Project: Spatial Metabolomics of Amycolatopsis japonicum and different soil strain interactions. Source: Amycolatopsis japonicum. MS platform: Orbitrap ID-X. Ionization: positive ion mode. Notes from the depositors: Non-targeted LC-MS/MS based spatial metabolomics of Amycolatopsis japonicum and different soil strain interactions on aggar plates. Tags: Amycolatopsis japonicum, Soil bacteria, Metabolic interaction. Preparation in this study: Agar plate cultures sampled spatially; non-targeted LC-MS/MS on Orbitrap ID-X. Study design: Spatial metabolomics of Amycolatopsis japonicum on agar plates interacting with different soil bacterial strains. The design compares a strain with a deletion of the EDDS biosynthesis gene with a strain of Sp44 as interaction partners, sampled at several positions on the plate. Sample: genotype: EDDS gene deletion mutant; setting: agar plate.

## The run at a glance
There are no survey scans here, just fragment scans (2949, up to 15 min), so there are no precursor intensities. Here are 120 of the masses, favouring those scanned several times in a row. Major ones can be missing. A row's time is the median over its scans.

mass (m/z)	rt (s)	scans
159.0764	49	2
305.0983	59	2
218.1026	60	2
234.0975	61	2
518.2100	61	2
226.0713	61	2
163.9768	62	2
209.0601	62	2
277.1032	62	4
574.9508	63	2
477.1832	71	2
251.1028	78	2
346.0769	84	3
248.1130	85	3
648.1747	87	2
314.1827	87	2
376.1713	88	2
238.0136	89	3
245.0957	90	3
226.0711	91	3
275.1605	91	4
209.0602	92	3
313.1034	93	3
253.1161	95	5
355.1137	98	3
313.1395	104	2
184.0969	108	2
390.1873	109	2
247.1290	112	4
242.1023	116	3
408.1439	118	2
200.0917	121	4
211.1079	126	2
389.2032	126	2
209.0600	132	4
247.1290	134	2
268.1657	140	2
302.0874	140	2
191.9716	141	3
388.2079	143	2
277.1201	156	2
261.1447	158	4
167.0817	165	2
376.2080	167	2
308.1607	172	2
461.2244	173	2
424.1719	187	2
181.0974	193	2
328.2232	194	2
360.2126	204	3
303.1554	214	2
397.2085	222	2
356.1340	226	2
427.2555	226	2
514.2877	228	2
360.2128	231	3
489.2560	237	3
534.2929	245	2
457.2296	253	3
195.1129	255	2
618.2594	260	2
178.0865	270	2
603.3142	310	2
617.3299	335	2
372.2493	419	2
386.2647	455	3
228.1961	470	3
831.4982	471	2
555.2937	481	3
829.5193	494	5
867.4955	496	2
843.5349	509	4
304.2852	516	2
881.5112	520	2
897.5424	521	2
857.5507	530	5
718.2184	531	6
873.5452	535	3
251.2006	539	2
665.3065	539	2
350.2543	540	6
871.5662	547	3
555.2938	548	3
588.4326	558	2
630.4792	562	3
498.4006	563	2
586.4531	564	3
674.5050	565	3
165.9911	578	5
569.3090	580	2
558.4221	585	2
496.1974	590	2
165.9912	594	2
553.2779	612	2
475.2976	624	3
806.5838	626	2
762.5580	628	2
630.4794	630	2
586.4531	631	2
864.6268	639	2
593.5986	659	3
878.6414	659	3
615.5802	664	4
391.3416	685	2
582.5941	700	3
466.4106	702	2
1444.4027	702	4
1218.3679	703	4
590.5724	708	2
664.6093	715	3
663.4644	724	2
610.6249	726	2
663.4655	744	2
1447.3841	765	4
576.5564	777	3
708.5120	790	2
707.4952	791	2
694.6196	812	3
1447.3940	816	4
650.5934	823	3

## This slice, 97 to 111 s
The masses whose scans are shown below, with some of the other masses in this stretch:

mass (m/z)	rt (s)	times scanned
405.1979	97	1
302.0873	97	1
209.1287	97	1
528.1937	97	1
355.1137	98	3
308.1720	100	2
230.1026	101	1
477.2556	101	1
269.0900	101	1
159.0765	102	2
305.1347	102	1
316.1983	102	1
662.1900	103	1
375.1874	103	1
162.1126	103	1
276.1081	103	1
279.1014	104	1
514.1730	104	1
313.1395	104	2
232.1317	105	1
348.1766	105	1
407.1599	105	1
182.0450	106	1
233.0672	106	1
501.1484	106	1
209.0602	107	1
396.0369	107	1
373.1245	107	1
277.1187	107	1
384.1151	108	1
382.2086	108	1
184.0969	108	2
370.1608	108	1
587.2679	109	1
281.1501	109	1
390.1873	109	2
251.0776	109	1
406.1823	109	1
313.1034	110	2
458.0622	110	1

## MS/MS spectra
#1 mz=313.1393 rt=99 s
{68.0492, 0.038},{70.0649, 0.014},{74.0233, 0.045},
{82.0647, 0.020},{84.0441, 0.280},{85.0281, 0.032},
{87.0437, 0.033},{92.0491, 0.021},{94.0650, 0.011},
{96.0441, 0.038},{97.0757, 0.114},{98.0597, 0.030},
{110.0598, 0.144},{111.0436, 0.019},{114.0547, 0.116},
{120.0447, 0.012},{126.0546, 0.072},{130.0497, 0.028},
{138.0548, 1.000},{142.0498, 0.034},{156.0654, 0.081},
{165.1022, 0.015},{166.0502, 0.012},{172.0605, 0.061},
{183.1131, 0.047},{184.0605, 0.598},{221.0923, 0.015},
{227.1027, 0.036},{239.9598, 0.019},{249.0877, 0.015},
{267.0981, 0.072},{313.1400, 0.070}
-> Composition C14H21N2O6+; not identified further. Confidence 0.98.
Annotated peaks: 74.0233: C2H4NO2+; 84.0441: C4H6NO+; 97.0757: C5H9N2+; 110.0598: C6H8NO+; 114.0547: C5H8NO2+ loss of C9H13NO4; 126.0546: C6H8NO2+ loss of C8H13NO4; 138.0548: C7H8NO2+ loss of C7H13NO4; 156.0654: C7H10NO3+ loss of C7H11NO3; 172.0605: C7H10NO4+ loss of C7H11NO2; 183.1131: C9H15N2O2+ loss of C5H6O4; 184.0605: C8H10NO4+ loss of C6H11NO2; 267.0981: C12H15N2O5+ loss of C2H6O; 313.1400: precursor

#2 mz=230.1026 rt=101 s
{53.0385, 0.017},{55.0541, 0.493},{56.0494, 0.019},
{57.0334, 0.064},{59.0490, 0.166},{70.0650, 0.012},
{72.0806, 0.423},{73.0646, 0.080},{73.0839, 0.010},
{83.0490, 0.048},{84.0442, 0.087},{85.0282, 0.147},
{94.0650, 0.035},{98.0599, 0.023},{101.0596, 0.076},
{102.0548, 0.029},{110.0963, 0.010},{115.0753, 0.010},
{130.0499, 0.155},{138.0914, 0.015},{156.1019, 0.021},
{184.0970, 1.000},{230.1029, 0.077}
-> Composition C10H16NO5+; not identified further. Confidence 1.00. Class: Carboxylic acids and derivatives.
Annotated peaks: 55.0541: C4H7+ loss of C6H9NO5; 57.0334: C3H5O+ loss of C7H11NO4; 59.0490: C3H7O+ loss of C7H9NO4; 72.0806: C4H10N+ loss of C6H6O5; 73.0646: C4H9O+ loss of C6H7NO4; 83.0490: C5H7O+ loss of C5H9NO4; 84.0442: C4H6NO+ loss of C6H10O4; 85.0282: C4H5O2+ loss of C6H11NO3; 101.0596: C5H9O2+ loss of C5H7NO3; 130.0499: C5H8NO3+ loss of C5H8O2; 184.0970: C9H14NO3+ loss of CH2O2; 230.1029: precursor

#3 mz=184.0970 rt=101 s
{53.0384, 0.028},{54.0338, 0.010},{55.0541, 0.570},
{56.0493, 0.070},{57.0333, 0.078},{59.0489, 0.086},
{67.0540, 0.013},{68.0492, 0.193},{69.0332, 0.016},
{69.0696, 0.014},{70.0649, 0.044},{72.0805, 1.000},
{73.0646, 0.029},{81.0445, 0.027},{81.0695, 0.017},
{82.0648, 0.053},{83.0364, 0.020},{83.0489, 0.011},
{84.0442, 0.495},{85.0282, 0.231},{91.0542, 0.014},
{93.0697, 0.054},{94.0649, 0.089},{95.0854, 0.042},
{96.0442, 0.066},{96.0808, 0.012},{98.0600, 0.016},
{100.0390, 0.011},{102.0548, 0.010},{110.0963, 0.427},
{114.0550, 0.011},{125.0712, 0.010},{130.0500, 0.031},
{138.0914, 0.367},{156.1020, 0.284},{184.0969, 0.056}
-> Composition C9H14NO3+; not identified further. Confidence 1.00. Class: Carboxylic acids and derivatives. Possibly formed in the source.
Annotated peaks: 55.0541: C4H7+ loss of C5H7NO3; 56.0493: C3H6N+ loss of C6H8O3; 57.0333: C3H5O+ loss of C6H9NO2; 59.0489: C3H7O+ loss of C6H7NO2; 68.0492: C4H6N+ loss of C5H8O3; 70.0649: C4H8N+ loss of C5H6O3; 72.0805: C4H10N+ loss of C5H4O3; 82.0648: C5H8N+ loss of C4H6O3; 84.0442: C4H6NO+ loss of C5H8O2; 85.0282: C4H5O2+ loss of C5H9NO; 93.0697: C7H9+ loss of C2H5NO3; 94.0649: C6H8N+ loss of C3H6O3; 95.0854: C7H11+ loss of C2H3NO3; 96.0442: C5H6NO+ loss of C4H8O2; 110.0963: C7H12N+ loss of C2H2O3; 138.0914: C8H12NO+ loss of CH2O2; 156.1020: C8H14NO2+ loss of CO; 184.0969: precursor

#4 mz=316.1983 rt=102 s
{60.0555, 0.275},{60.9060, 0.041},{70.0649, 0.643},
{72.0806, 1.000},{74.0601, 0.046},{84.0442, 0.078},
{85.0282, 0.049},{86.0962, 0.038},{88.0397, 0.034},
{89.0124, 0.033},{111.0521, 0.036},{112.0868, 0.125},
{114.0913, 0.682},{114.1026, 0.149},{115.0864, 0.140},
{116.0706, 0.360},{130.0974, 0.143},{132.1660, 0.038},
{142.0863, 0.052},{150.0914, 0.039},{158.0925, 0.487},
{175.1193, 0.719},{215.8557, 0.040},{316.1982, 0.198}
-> Level 3: related to the [M+H]+ ion of Arg-C5:0, CCCCC(=O)NC(CCCNC(=N)N)C(=O)O, with +C2H3NO (+57.0215 Da). Ion C13H26N5O4+, neutral C13H25N5O4. The scaffold is a hypothesis.
Annotated peaks: 70.0649: C4H8N+; 72.0806: C4H10N+; 112.0868: C5H10N3+; 114.0913: C6H12NO+; 114.1026: C5H12N3+; 115.0864: C5H11N2O+; 116.0706: C5H10NO2+; 130.0974: C5H12N3O+ loss of C8H14N2O3; 142.0863: C7H12NO2+ loss of C6H14N4O2; 158.0925: C6H12N3O2+ loss of C7H14N2O2; 175.1193: C6H15N4O2+ loss of C7H11NO2; 316.1982: precursor

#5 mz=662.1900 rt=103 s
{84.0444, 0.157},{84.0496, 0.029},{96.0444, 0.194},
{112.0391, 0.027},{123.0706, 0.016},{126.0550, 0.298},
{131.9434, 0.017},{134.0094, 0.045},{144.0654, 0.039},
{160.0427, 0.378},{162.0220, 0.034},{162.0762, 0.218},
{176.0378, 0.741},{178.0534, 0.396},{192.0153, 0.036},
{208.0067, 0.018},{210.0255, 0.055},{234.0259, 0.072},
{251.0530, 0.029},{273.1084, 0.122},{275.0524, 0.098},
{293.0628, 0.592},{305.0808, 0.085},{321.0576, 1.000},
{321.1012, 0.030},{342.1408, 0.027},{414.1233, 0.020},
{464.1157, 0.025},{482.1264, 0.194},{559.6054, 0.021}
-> Neutral losses: C6H12O6 to 482.1264. Fragments with one fitting formula: 162.0762 C6H12NO4+, 126.0550 C6H8NO2+, 96.0444 C5H6NO+, 84.0444 C4H6NO+.

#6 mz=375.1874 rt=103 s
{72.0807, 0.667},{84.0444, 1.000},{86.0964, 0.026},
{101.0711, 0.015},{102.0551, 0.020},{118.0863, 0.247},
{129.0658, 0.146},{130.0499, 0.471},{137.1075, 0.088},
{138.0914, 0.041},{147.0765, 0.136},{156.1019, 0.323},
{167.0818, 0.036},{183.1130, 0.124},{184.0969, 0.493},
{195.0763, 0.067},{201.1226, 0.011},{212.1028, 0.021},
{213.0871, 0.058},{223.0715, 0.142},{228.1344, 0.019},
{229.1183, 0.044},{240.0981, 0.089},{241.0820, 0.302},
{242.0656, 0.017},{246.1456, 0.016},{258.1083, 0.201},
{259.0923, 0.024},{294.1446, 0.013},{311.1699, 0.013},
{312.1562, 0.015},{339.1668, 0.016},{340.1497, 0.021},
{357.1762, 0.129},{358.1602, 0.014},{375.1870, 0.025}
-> Likely formula C15H26N4O7 ([M+H]+, ion C15H27N4O7+). Confidence 0.99. Class: Carboxylic acids and derivatives.
Annotated peaks: 72.0807: C4H10N+; 84.0444: C4H6NO+; 118.0863: C5H12NO2+; 129.0658: C5H9N2O2+; 130.0499: C5H8NO3+; 137.1075: C8H13N2+; 138.0914: C8H12NO+; 147.0765: C5H11N2O3+; 156.1019: C8H14NO2+; 183.1130: C9H15N2O2+ loss of C6H12N2O5; 184.0969: C9H14NO3+ loss of C6H13N3O4; 195.0763: C9H11N2O3+ loss of C6H16N2O4; 213.0871: C9H13N2O4+ loss of C6H14N2O3; 229.1183: C10H17N2O4+ loss of C5H10N2O3; 240.0981: C10H14N3O4+ loss of C5H13NO3; 241.0820: C10H13N2O5+ loss of C5H14N2O2; 258.1083: C10H16N3O5+ loss of C5H11NO2; 357.1762: C15H25N4O6+ loss of H2O; 375.1870: precursor
Candidates for C15H26N4O7 [M+H]+, with the chance of each: CC(C)C(NC(=O)CCC(N)C(=O)NC(CCC(N)=O)C(=O)O)C(=O)O (in silico) 0.15; not listed 0.85

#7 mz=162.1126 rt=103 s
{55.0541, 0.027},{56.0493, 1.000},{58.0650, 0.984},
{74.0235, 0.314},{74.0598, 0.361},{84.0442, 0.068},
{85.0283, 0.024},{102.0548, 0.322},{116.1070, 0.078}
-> Composition C7H16NO3+; not identified further. Confidence 1.00. Class: Carboxylic acids and derivatives.
Annotated peaks: 56.0493: C3H6N+ loss of C4H10O3; 58.0650: C3H8N+ loss of C4H8O3; 74.0235: C2H4NO2+ loss of C5H12O; 74.0598: C3H8NO+ loss of C4H8O2; 84.0442: C4H6NO+; 102.0548: C4H8NO2+ loss of C3H8O; 116.1070: C6H14NO+ loss of CH2O2

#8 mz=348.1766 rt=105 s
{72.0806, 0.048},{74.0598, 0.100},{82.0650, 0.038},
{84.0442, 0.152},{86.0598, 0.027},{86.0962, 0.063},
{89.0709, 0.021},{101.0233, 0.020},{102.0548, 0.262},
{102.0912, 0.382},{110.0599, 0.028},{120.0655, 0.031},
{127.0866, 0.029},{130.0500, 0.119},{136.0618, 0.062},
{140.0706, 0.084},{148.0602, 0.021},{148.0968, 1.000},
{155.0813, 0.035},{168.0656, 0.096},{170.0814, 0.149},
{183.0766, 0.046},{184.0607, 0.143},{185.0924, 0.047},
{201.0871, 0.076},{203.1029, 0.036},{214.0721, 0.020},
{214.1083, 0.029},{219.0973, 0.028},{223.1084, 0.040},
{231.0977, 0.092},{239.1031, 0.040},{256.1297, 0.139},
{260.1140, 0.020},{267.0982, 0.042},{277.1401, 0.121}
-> Likely formula C14H25N3O7 ([M+H]+, ion C14H26N3O7+). Confidence 0.95.
Annotated peaks: 72.0806: C4H10N+; 74.0598: C3H8NO+; 84.0442: C4H6NO+; 86.0962: C5H12N+; 102.0548: C4H8NO2+; 102.0912: C5H12NO+; 130.0500: C5H8NO3+; 140.0706: C7H10NO2+; 148.0968: C6H14NO3+; 168.0656: C8H10NO3+ loss of C6H16N2O4; 170.0814: C8H12NO3+ loss of C6H14N2O4; 183.0766: C8H11N2O3+ loss of C6H15NO4; 184.0607: C8H10NO4+ loss of C6H16N2O3; 185.0924: C8H13N2O3+ loss of C6H13NO4; 201.0871: C8H13N2O4+ loss of C6H13NO3; 231.0977: C9H15N2O5+ loss of C5H11NO2; 256.1297: C11H18N3O4+ loss of C3H8O3

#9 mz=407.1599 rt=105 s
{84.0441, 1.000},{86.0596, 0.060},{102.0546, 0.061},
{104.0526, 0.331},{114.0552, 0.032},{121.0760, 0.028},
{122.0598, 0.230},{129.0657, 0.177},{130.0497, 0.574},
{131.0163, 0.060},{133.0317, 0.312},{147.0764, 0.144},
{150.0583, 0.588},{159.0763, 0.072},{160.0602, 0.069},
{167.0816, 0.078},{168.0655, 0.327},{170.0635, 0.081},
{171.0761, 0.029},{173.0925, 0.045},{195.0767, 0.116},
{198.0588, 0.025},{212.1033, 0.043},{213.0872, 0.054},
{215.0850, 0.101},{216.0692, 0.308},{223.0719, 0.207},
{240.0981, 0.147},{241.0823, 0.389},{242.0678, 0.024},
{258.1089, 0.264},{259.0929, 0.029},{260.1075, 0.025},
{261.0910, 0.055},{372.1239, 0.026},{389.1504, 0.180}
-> Likely formula C15H26N4O7S ([M+H]+, ion C15H27N4O7S+). Confidence 1.00. Class: Carboxylic acids and derivatives.
Annotated peaks: 84.0441: C4H6NO+; 86.0596: C4H8NO+; 102.0546: C4H8NO2+; 104.0526: C4H10NS+; 122.0598: C7H8NO+; 129.0657: C5H9N2O2+; 130.0497: C5H8NO3+; 131.0163: C5H7O2S+; 133.0317: C5H9O2S+; 147.0764: C5H11N2O3+; 150.0583: C5H12NO2S+; 159.0763: C6H11N2O3+; 160.0602: C6H10NO4+; 167.0816: C8H11N2O2+; 168.0655: C8H10NO3+; 170.0635: C8H12NOS+; 173.0925: C7H13N2O3+; 195.0767: C9H11N2O3+; 212.1033: C9H14N3O3+ loss of C6H13NO4S; 213.0872: C9H13N2O4+ loss of C6H14N2O3S; 215.0850: C9H15N2O2S+ loss of C6H12N2O5; 216.0692: C9H14NO3S+ loss of C6H13N3O4; 223.0719: C10H11N2O4+; 240.0981: C10H14N3O4+ loss of C5H13NO3S; 241.0823: C10H13N2O5+ loss of C5H14N2O2S; 258.1089: C10H16N3O5+ loss of C5H11NO2S; 261.0910: C10H17N2O4S+ loss of C5H10N2O3
Candidates for C15H26N4O7S [M+H]+, with the chance of each: CSCCC(NC(=O)CCC(N)C(=O)NC(CCC(N)=O)C(=O)O)C(=O)O (in silico) 0.12; not listed 0.88

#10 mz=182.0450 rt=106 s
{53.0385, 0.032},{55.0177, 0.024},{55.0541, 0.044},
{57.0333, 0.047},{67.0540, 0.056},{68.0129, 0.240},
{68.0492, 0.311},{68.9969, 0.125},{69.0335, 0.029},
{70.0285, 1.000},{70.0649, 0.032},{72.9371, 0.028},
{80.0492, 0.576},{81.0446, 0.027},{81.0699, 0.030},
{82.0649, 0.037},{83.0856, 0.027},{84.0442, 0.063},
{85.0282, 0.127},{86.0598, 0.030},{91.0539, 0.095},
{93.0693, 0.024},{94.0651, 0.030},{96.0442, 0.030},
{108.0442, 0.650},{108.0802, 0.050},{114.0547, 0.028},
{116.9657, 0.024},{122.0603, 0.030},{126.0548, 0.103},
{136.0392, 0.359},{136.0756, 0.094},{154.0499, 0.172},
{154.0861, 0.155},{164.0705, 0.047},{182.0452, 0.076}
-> Composition C8H8NO4+; not identified further. Confidence 1.00.
Annotated peaks: 57.0333: C3H5O+ loss of C5H3NO3; 67.0540: C5H7+ loss of C3HNO4; 68.0129: C3H2NO+ loss of C5H6O3; 68.0492: C4H6N+ loss of C4H2O4; 68.9969: C3HO2+ loss of C5H7NO2; 70.0285: C3H4NO+ loss of C5H4O3; 80.0492: C5H6N+ loss of C3H2O4; 84.0442: C4H6NO+ loss of C4H2O3; 85.0282: C4H5O2+ loss of C4H3NO2; 91.0539: C7H7+ loss of CHNO4; 108.0442: C6H6NO+ loss of C2H2O3; 126.0548: C6H8NO2+ loss of C2O2; 136.0392: C7H6NO2+ loss of CH2O2; 154.0499: C7H8NO3+ loss of CO; 182.0452: precursor

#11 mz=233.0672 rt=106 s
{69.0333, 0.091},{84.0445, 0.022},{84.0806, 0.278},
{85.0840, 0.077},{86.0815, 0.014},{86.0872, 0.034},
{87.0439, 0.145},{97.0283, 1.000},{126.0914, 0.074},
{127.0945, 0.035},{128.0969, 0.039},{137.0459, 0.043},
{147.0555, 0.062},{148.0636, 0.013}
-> Tentative formulas, best first: C10H9N4O3+, score 0.86. The first would be C10H8N4O3 as [M+H]+. Under C10H9N4O3+: fragments: 147.0555 C8H7N2O+, 137.0459 C5H5N4O+, 97.0283 C5H5O2+, 69.0333 C4H5O+.

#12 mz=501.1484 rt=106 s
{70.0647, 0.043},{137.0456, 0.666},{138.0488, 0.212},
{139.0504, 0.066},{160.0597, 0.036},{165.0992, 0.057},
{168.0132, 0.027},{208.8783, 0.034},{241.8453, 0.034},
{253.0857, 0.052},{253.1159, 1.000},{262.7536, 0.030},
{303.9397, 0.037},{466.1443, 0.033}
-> Tentative composition C22H26N2NaO10+. This ion alone may not settle the call. Confidence 0.76.
Annotated peaks: 70.0647: C4H8N+; 165.0992: C7H14N2NaO+; 253.0857: C16H13O3+; 253.1159: C10H18N2NaO4+

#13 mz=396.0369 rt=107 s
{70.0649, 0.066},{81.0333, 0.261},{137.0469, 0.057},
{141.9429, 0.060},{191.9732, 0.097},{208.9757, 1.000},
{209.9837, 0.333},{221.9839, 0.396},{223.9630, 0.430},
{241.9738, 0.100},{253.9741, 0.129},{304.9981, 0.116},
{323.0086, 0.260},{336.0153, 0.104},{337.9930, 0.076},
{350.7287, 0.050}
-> Likely inorganic or metal-containing ion. Confidence 0.65.

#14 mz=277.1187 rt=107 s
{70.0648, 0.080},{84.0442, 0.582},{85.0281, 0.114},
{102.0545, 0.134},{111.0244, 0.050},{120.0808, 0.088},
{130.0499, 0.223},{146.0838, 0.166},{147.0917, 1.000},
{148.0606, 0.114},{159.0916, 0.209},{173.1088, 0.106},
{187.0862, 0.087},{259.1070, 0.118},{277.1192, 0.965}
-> Likely formula C14H16N2O4 ([M+H]+, ion C14H17N2O4+). Confidence 0.82.
Annotated peaks: 70.0648: C4H8N+; 84.0442: C4H6NO+ loss of C10H11NO3; 85.0281: C4H5O2+ loss of C10H12N2O2; 102.0545: C4H8NO2+ loss of C10H9NO2; 120.0808: C8H10N+ loss of C6H7NO4; 130.0499: C5H8NO3+ loss of C9H9NO; 146.0838: C9H10N2+•; 147.0917: C9H11N2+ loss of C5H6O4; 148.0606: C5H10NO4+ loss of C9H7N; 159.0916: C10H11N2+ loss of C4H6O4; 187.0862: C11H11N2O+ loss of C3H6O3; 259.1070: C14H15N2O3+ loss of H2O; 277.1192: precursor
Candidates for C14H16N2O4 [M+H]+, with the chance of each: Cc1cc2ncn(C(CCC(=O)O)C(=O)O)c2cc1C (in silico) 0.15; not listed 0.85

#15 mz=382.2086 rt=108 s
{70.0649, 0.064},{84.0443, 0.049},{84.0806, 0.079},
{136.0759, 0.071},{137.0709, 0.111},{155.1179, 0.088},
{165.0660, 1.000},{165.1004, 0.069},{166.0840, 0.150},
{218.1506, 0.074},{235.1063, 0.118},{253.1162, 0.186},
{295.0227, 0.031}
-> Tentative formulas, best first: C17H28N5O5+, score 0.43. Fragments with one fitting formula: 155.1179 C8H15N2O+, 137.0709 C7H9N2O+, 136.0759 C8H10NO+, 84.0806 C5H10N+, 70.0649 C4H8N+.

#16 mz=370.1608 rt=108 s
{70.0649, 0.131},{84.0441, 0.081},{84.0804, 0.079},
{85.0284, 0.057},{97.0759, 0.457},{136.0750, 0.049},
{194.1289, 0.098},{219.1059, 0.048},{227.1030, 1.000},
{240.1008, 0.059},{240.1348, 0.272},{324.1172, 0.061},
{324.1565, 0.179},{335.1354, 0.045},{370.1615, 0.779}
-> Tentative composition C16H24N3O7+. Confidence 0.81.
Annotated peaks: 70.0649: C4H8N+; 84.0441: C4H6NO+; 84.0804: C5H10N+; 85.0284: C4H5O2+; 97.0759: C5H9N2+; 136.0750: C8H10NO+; 194.1289: C10H16N3O+ loss of C6H8O6; 227.1030: C10H15N2O4+ loss of C6H9NO3; 240.1008: C15H14NO2+; 240.1348: C11H18N3O3+ loss of C5H6O4; 370.1615: precursor

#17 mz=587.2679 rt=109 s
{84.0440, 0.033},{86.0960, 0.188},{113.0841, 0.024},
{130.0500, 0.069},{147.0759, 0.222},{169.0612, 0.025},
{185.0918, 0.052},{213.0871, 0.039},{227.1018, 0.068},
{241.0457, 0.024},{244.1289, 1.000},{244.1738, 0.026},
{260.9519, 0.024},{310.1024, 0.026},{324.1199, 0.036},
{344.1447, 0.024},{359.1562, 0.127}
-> Likely formula C24H38N6O11 ([M+H]+, ion C24H39N6O11+). Confidence 0.95. Class: Polypeptides.
Annotated peaks: 86.0960: C5H12N+; 130.0500: C5H8NO3+; 147.0759: C5H11N2O3+; 185.0918: C8H13N2O3+; 227.1018: C10H15N2O4+; 244.1289: C10H18N3O4+; 359.1562: C14H23N4O7+
Candidates for C24H38N6O11 [M+H]+, with the chance of each: CC(C)C(N)C(=O)NC(CCC(=O)O)C(=O)NC(CC(=O)O)C(=O)N1CCCC1C(=O)NC(CCC(N)=O)C(=O)O (in silico) 0.13; not listed 0.87

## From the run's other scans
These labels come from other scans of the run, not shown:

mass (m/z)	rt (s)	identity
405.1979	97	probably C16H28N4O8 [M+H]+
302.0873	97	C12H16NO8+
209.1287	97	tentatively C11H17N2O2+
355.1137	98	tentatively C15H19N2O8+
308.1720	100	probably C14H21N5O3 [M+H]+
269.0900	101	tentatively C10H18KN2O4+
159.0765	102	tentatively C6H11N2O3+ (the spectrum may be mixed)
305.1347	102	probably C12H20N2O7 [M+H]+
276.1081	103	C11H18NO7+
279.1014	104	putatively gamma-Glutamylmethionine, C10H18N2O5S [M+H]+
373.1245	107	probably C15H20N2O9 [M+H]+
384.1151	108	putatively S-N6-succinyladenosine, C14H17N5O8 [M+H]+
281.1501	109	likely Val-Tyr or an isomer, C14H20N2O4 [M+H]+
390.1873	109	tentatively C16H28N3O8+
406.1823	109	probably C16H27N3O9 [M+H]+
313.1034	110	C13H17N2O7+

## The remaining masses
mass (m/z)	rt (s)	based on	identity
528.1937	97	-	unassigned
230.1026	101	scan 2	C10H16NO5+
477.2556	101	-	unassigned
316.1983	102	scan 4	probably C13H25N5O4 [M+H]+
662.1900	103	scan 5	unassigned
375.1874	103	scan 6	probably C15H26N4O7 [M+H]+
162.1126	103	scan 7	C7H16NO3+
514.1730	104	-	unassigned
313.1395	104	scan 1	C14H21N2O6+
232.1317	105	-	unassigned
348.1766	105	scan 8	probably C14H25N3O7 [M+H]+
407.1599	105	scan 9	probably C15H26N4O7S [M+H]+
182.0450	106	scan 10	C8H8NO4+
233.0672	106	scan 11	unassigned
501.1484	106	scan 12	tentatively C22H26N2NaO10+
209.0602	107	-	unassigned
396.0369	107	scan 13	probably an inorganic or metal-containing ion
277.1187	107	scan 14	probably C14H16N2O4 [M+H]+
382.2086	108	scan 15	unassigned
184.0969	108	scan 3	C9H14NO3+
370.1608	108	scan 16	tentatively C16H24N3O7+
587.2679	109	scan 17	probably C24H38N6O11 [M+H]+
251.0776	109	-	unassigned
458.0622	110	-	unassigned